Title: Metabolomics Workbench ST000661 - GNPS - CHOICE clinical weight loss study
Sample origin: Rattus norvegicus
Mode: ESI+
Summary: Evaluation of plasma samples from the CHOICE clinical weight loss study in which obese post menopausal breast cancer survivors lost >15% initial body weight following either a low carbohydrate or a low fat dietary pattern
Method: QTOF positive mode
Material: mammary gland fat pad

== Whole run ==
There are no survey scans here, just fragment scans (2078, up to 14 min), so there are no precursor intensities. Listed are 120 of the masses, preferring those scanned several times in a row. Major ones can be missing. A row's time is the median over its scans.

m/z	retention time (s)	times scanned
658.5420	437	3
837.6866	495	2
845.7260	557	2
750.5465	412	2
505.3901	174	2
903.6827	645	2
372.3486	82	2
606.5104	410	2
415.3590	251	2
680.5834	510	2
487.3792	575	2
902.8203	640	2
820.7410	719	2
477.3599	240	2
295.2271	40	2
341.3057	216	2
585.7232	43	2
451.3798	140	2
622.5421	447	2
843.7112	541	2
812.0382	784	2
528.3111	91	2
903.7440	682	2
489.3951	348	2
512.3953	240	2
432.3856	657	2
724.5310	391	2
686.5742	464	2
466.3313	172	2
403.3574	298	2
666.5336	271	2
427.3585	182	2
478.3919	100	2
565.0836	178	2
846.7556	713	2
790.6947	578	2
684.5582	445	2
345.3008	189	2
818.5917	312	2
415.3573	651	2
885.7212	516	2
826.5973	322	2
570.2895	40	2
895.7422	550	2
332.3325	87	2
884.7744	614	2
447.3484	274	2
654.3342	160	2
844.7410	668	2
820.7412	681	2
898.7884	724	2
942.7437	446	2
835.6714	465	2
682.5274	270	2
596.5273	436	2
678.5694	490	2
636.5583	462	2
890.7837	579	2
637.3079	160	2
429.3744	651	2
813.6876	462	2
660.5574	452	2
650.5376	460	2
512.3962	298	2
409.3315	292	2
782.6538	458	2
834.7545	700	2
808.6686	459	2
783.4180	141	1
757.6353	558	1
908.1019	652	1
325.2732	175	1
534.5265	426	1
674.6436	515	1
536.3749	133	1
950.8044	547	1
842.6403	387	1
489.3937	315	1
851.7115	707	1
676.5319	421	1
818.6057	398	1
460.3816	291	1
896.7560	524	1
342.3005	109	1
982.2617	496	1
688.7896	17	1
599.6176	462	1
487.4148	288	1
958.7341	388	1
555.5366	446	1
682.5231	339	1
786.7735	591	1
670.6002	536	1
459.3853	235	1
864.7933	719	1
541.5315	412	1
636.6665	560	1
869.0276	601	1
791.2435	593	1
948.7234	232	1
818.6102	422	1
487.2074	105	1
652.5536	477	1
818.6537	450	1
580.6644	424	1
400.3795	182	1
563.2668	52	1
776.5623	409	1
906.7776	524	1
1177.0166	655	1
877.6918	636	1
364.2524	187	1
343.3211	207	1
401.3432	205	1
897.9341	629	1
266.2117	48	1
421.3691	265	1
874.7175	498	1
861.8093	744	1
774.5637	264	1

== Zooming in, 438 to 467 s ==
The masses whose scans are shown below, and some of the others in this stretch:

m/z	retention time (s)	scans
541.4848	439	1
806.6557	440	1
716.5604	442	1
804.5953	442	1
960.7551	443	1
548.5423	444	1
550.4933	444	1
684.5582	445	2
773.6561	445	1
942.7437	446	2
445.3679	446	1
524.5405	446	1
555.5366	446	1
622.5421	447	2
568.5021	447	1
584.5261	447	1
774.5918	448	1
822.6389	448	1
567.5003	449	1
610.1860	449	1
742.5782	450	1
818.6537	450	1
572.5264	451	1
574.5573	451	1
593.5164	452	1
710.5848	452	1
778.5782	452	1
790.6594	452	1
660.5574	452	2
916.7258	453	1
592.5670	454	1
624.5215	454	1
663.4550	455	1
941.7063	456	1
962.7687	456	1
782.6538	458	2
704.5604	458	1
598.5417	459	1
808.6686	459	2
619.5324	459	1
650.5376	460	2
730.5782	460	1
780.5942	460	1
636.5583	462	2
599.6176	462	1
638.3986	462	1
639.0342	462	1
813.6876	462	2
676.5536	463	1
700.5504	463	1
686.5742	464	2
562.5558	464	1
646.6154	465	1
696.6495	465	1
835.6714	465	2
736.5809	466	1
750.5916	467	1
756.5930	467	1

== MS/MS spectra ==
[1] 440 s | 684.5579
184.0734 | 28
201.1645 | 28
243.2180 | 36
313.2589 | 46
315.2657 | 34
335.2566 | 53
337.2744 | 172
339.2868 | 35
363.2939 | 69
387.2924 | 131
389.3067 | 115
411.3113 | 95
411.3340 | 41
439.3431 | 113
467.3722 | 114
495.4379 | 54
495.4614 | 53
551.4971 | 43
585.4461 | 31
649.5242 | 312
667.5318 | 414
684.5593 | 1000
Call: diacylglycerol; DG 40:7; C43H70O5; [M+NH4]+.
Peaks: 684.5593 = C43H74NO5+ precursor; 667.5318 = C43H71O5+; 649.5242 = C43H69O4+; 467.3722 = C28H51O5+; 439.3431 = C26H47O5+; 411.3113 = C24H43O5+; 389.3067 = C25H41O3+; 387.2924 = C25H39O3+; 363.2939 = C26H37N+•; 337.2744 = C21H37O3+; 201.1645 = C15H21+

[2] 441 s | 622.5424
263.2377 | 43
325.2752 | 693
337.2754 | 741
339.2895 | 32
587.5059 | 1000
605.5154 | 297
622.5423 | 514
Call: Lipid: DG 17:1_18:2 (C38H68O5, [M+NH4]+).
Peaks: 622.5423 = C38H72NO5+ precursor; 605.5154 = C38H69O5+; 587.5059 = C38H67O4+; 337.2754 = C21H37O3+; 325.2752 = C20H37O3+; 263.2377 = C18H31O+

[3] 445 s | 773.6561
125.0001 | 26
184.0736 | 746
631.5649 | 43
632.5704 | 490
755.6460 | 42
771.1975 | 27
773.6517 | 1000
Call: Level 3: SM 39:1;O2 | C44H89N2O6P | [M+H]+.
Peaks: 773.6517 = C44H90N2O6P+ precursor; 755.6460 = C44H88N2O5P+; 184.0736 = C5H15NO4P+

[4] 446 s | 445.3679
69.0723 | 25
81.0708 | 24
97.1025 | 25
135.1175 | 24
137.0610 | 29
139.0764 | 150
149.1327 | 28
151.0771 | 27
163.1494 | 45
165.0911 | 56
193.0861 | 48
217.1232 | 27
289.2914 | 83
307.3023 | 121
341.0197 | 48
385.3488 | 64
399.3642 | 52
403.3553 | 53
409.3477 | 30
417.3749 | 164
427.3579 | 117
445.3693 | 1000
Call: Ion formula C29H49O3+; adduct and structure open. (p = 0.98).
Peaks: 445.3693 = C29H49O3+ precursor; 427.3579 = C29H47O2+; 417.3749 = C28H49O2+; 409.3477 = C29H45O+; 399.3642 = C28H47O+; 385.3488 = C27H45O+; 307.3023 = C21H39O+; 289.2914 = C21H37+; 217.1232 = C14H17O2+; 193.0861 = C11H13O3+; 165.0911 = C10H13O2+; 163.1494 = C12H19+; 149.1327 = C11H17+; 139.0764 = C8H11O2+; 137.0610 = C8H9O2+; 135.1175 = C10H15+; 81.0708 = C6H9+

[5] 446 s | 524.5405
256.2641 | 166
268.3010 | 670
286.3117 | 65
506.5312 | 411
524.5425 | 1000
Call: C34H70NO2+; most likely C34H69NO2 as [M+H]+. No structure assigned. (p = 0.99).
Peaks: 524.5425 = C34H70NO2+ precursor; 506.5312 = C34H68NO+; 286.3117 = C18H40NO+; 268.3010 = C18H38N+; 256.2641 = C16H34NO+

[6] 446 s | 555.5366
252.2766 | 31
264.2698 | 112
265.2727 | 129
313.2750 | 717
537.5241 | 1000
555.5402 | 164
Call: Ion formula C35H71O4+; adduct and structure open. (p = 1.00). Class: Glycerolipids.
Peaks: 555.5402 = C35H71O4+ precursor; 537.5241 = C35H69O3+; 313.2750 = C19H37O3+

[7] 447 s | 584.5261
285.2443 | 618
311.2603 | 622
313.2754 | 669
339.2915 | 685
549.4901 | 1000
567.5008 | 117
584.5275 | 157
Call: DG 32:1, C35H66O5, [M+NH4]+; diacylglycerol by its class-specific fragments.
Peaks: 584.5275 = C35H70NO5+ precursor; 567.5008 = C35H67O5+; 549.4901 = C35H65O4+; 339.2915 = C21H39O3+; 313.2754 = C19H37O3+; 311.2603 = C19H35O3+; 285.2443 = C17H33O3+

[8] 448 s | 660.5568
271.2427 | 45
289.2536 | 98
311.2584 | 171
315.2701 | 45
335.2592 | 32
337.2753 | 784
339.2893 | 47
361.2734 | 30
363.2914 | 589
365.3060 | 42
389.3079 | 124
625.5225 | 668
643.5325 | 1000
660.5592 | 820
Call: Level 3: DG 18:2_20:3 | C41H70O5 | [M+NH4]+.
Peaks: 660.5592 = C41H74NO5+ precursor; 643.5325 = C41H71O5+; 625.5225 = C41H69O4+; 389.3079 = C25H41O3+; 365.3060 = C23H41O3+; 363.2914 = C23H39O3+; 339.2893 = C21H39O3+; 337.2753 = C21H37O3+; 315.2701 = C22H35O+; 311.2584 = C19H35O3+; 289.2536 = C20H33O+; 271.2427 = C20H31+

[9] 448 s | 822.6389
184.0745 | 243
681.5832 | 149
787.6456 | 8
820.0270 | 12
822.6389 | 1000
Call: [M+H]+ of PC O-40:5, C48H88NO7P (rule-based lipid annotation).
Peaks: 822.6389 = C48H89NO7P+ precursor; 184.0745 = C5H15NO4P+

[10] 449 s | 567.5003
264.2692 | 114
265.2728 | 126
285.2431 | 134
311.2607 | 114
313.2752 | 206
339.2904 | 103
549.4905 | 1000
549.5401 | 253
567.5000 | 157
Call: Comes out with scan 7, and together they fit one molecule, C35H66O5, as [M+NH4]+ there and [M+H]+ here. The ion is then C35H67O5+.
Peaks: 567.5000 = C35H67O5+ precursor; 549.4905 = C35H65O4+; 339.2904 = C21H39O3+; 313.2752 = C19H37O3+; 311.2607 = C19H35O3+; 285.2431 = C17H33O3+

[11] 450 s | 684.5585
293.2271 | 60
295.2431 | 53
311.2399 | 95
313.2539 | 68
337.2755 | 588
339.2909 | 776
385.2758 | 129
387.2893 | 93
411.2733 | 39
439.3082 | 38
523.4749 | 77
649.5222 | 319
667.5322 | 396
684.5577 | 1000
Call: [M+NH4]+ of DG 40:7, C43H70O5 (rule-based lipid annotation). Sum composition; the individual chains are not resolved.
Peaks: 684.5577 = C43H74NO5+ precursor; 667.5322 = C43H71O5+; 649.5222 = C43H69O4+; 523.4749 = C33H63O4+; 387.2893 = C25H39O3+; 385.2758 = C25H37O3+; 339.2909 = C21H39O3+; 337.2755 = C21H37O3+; 313.2539 = C22H33O+; 295.2431 = C22H31+; 293.2271 = C22H29+

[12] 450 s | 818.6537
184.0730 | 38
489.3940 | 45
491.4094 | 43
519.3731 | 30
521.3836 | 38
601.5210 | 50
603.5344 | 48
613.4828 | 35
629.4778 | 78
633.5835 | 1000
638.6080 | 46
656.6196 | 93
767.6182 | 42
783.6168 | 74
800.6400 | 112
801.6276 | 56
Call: Tentative composition C49H88NO8+. (p = 0.67).
Peaks: 801.6276 = C49H85O8+; 800.6400 = C49H86NO7+; 783.6168 = C49H83O7+; 656.6196 = C40H82NO5+; 638.6080 = C40H80NO4+; 633.5835 = C41H77O4+; 629.4778 = C39H65O6+; 603.5344 = C39H71O4+; 601.5210 = C39H69O4+; 491.4094 = C31H55O4+; 489.3940 = C31H53O4+

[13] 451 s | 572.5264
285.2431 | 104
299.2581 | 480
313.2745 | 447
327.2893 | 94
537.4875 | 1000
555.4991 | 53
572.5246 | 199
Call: diacylglycerol; DG 15:0_16:0; C34H66O5; [M+NH4]+. The spectrum gives chain length, not branching or attachment site.
Peaks: 572.5246 = C34H70NO5+ precursor; 555.4991 = C34H67O5+; 537.4875 = C34H65O4+; 327.2893 = C20H39O3+; 313.2745 = C19H37O3+; 299.2581 = C18H35O3+; 285.2431 = C17H33O3+

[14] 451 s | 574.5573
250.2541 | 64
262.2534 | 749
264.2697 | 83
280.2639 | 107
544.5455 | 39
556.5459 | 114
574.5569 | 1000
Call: Ion formula C38H72NO2+; adduct and structure open. (p = 1.00).
Peaks: 574.5569 = C38H72NO2+ precursor; 556.5459 = C38H70NO+; 544.5455 = C37H70NO+; 280.2639 = C18H34NO+; 264.2697 = C18H34N+; 262.2534 = C18H32N+; 250.2541 = C17H32N+

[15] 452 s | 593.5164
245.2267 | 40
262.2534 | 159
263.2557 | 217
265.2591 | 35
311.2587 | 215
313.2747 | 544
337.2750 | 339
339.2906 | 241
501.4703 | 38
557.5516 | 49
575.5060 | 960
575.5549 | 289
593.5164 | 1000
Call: C37H69O5+; most likely C37H68O5 as [M+H]+. No structure assigned. (p = 0.95). Class: Glycerolipids.
Peaks: 593.5164 = C37H69O5+ precursor; 575.5060 = C37H67O4+; 339.2906 = C21H39O3+; 337.2750 = C21H37O3+; 313.2747 = C19H37O3+; 311.2587 = C19H35O3+; 245.2267 = C18H29+

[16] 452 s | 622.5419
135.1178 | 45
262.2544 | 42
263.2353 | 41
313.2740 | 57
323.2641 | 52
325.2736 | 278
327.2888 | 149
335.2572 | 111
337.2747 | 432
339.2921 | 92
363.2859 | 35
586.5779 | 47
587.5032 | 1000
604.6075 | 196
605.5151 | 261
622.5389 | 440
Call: diacylglycerol; DG 35:3; C38H68O5; [M+NH4]+.
Peaks: 622.5389 = C38H72NO5+ precursor; 605.5151 = C38H69O5+; 587.5032 = C38H67O4+; 339.2921 = C21H39O3+; 337.2747 = C21H37O3+; 335.2572 = C21H35O3+; 327.2888 = C20H39O3+; 325.2736 = C20H37O3+; 313.2740 = C19H37O3+; 262.2544 = C18H32N+; 135.1178 = C10H15+

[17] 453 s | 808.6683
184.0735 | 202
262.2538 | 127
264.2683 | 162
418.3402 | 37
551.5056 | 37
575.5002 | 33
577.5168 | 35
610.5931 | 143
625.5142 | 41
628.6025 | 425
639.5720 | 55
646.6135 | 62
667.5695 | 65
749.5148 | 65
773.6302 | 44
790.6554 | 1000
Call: C48H90NO8+; most likely C48H89NO8 as [M+H]+. No structure assigned. (p = 0.95).
Peaks: 790.6554 = C48H88NO7+; 773.6302 = C48H85O7+; 646.6135 = C42H80NO3+; 628.6025 = C42H78NO2+; 610.5931 = C42H76NO+; 264.2683 = C18H34N+; 262.2538 = C18H32N+

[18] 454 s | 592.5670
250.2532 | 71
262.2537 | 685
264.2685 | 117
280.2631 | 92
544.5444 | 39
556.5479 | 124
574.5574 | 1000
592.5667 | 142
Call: A weak lead: Cer 38:2;O2, C38H73NO3, [M+H]+. (p = 0.59).
Peaks: 592.5667 = C38H74NO3+ precursor; 574.5574 = C38H72NO2+; 556.5479 = C38H70NO+; 280.2631 = C18H34NO+; 264.2685 = C18H34N+; 262.2537 = C18H32N+; 250.2532 = C17H32N+

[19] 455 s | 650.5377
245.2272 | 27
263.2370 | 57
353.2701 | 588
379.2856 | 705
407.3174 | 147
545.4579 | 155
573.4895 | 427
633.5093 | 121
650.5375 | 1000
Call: C39H72NO6+; most likely C39H68O6 as [M+NH4]+. No structure assigned. (p = 0.94).
Peaks: 650.5375 = C39H72NO6+ precursor; 633.5093 = C39H69O6+; 573.4895 = C37H65O4+; 545.4579 = C35H61O4+; 407.3174 = C25H43O4+; 379.2856 = C23H39O4+; 353.2701 = C21H37O4+; 263.2370 = C18H31O+

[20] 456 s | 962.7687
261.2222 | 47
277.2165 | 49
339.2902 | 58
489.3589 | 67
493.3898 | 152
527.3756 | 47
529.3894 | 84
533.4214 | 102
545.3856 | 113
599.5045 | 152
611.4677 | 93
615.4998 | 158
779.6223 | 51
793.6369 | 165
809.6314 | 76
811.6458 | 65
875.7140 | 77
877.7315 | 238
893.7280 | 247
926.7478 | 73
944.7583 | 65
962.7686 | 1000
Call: Precursor loses H2O to 944.7583, 2 H2O to 926.7478.

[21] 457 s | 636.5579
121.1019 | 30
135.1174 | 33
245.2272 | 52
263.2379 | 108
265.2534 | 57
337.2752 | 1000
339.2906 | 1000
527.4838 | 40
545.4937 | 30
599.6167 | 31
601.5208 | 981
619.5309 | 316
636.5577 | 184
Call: The fragments point to diacylglycerol: DG 18:1_18:2, C39H70O5, [M+NH4]+.
Peaks: 636.5577 = C39H74NO5+ precursor; 619.5309 = C39H71O5+; 601.5208 = C39H69O4+; 339.2906 = C21H39O3+; 337.2752 = C21H37O3+; 265.2534 = C18H33O+; 263.2379 = C18H31O+; 245.2272 = C18H29+

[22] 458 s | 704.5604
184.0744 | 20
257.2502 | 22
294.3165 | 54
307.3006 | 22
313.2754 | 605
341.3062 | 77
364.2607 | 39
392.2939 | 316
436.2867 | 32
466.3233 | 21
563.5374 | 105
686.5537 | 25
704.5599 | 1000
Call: C39H78NO7P, [M+H]+: PE O-34:1 or an isomer (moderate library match).
Peaks: 704.5599 = C39H79NO7P+ precursor; 392.2939 = C20H43NO4P+; 364.2607 = C18H39NO4P+; 341.3062 = C21H41O3+; 313.2754 = C19H37O3+; 294.3165 = C20H40N+; 184.0744 = C5H15NO4P+

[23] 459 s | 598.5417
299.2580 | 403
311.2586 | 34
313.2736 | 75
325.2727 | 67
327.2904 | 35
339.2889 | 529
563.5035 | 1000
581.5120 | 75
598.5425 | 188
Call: Fragments are those of a diacylglycerol. Mass fits DG 15:0_18:1, C36H68O5, as [M+NH4]+.
Peaks: 598.5425 = C36H72NO5+ precursor; 563.5035 = C36H67O4+; 339.2889 = C21H39O3+; 313.2736 = C19H37O3+; 299.2580 = C18H35O3+

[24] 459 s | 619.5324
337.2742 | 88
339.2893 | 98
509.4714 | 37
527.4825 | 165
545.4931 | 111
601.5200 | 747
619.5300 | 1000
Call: Appears at about the same time as scan 21, and together they fit one molecule, C39H70O5, as [M+NH4]+ there and [M+H]+ here. That would make the ion C39H71O5+.
Peaks: 619.5300 = C39H71O5+ precursor; 601.5200 = C39H69O4+; 545.4931 = C36H65O3+; 527.4825 = C36H63O2+; 509.4714 = C36H61O+; 339.2893 = C21H39O3+; 337.2742 = C21H37O3+

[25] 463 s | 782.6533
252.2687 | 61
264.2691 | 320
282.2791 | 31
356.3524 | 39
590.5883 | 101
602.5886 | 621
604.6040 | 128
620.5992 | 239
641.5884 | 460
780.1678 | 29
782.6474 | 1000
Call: HexCer 18:1;O2/22:1, C46H87NO8, [M+H]+; hexosylceramide by its class-specific fragments.
Peaks: 782.6474 = C46H88NO8+ precursor; 641.5884 = C43H77O3+; 620.5992 = C40H78NO3+; 604.6040 = C40H78NO2+; 602.5886 = C40H76NO2+; 590.5883 = C39H76NO2+; 356.3524 = C22H46NO2+; 282.2791 = C18H36NO+; 264.2691 = C18H34N+; 252.2687 = C17H34N+

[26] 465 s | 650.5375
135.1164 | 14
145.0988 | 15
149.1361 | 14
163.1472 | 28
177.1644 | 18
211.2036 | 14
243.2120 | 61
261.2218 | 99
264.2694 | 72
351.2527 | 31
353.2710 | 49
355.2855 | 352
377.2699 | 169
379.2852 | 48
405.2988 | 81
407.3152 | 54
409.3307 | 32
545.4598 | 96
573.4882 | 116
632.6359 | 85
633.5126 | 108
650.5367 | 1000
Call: Ion formula C39H72NO6+; adduct and structure open. (p = 0.97).
Peaks: 650.5367 = C39H72NO6+ precursor; 633.5126 = C39H69O6+; 573.4882 = C37H65O4+; 545.4598 = C35H61O4+; 409.3307 = C25H45O4+; 407.3152 = C25H43O4+; 379.2852 = C23H39O4+; 377.2699 = C23H37O4+; 355.2855 = C21H39O4+; 353.2710 = C21H37O4+; 351.2527 = C21H35O4+; 264.2694 = C18H34N+; 261.2218 = C18H29O+; 243.2120 = C18H27+; 177.1644 = C13H21+; 135.1164 = C10H15+

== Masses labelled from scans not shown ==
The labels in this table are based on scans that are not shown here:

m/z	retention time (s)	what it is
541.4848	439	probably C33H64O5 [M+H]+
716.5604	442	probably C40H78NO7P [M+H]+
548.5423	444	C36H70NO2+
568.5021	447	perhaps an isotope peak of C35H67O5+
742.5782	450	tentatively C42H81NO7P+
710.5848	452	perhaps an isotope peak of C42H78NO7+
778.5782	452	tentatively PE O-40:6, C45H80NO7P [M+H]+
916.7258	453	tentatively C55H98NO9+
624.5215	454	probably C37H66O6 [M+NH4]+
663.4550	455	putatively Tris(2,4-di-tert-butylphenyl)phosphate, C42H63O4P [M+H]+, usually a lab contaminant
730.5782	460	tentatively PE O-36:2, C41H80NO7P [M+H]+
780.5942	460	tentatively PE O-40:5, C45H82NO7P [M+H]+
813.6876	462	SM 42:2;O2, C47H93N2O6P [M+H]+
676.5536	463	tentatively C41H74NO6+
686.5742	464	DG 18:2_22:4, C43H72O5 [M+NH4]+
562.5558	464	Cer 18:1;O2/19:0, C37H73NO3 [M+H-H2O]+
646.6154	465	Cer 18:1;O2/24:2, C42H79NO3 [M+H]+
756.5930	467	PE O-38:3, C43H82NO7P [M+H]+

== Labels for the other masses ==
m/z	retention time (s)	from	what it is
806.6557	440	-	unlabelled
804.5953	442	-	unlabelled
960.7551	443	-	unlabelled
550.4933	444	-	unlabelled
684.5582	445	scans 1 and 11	DG 40:7, C43H70O5 [M+NH4]+
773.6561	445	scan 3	SM 39:1;O2, C44H89N2O6P [M+H]+
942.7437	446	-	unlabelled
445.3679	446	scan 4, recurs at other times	C29H49O3+ (perhaps background, or a peak's tail)
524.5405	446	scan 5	probably C34H69NO2 [M+H]+
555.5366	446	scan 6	C35H71O4+
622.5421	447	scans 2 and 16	DG 17:1_18:2, C38H68O5 [M+NH4]+
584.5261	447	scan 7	DG 32:1, C35H66O5 [M+NH4]+
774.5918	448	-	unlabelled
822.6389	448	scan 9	PC O-40:5, C48H88NO7P [M+H]+
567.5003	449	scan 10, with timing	probably [M+H]+ of the molecule that gives 584.5261 (DG 32:1)
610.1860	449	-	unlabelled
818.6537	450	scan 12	tentatively C49H88NO8+
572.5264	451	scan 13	DG 15:0_16:0, C34H66O5 [M+NH4]+
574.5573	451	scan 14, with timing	probably [M+H-H2O]+ of the molecule that gives 592.5670 (tentatively Cer 38:2;O2)
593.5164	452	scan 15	probably C37H68O5 [M+H]+
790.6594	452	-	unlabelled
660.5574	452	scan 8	DG 18:2_20:3, C41H70O5 [M+NH4]+
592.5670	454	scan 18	tentatively Cer 38:2;O2, C38H73NO3 [M+H]+
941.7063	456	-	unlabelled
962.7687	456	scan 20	unlabelled
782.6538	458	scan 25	HexCer 18:1;O2/22:1, C46H87NO8 [M+H]+
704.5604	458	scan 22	tentatively PE O-34:1 or an isomer, C39H78NO7P [M+H]+
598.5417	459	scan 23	DG 15:0_18:1, C36H68O5 [M+NH4]+
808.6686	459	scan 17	probably C48H89NO8 [M+H]+
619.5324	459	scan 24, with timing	probably [M+H]+ of the molecule that gives 636.5583 (DG 18:1_18:2)
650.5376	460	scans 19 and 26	probably C39H68O6 [M+NH4]+
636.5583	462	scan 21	DG 18:1_18:2, C39H70O5 [M+NH4]+
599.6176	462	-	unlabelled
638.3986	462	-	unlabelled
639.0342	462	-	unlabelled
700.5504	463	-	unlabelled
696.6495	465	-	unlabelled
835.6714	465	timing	probably [M+Na]+ of the molecule that gives 813.6876 (SM 42:2;O2)
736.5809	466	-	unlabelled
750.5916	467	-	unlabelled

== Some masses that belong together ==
- At 447 s, 2 masses probably come from one molecule, DG 32:1 (C35H66O5): 584.5261 [M+NH4]+ and 567.5003 [M+H]+.
- At 454 s, 2 masses probably come from one molecule, tentatively Cer 38:2;O2 (C38H73NO3): 592.5670 [M+H]+ and 574.5573 [M+H-H2O]+.
- At 462 s, 2 masses probably come from one molecule, DG 18:1_18:2 (C39H70O5): 636.5583 [M+NH4]+ and 619.5324 [M+H]+.
- At 462 s, 2 masses probably come from one molecule, SM 42:2;O2 (C47H93N2O6P): 813.6876 [M+H]+ and 835.6714 [M+Na]+.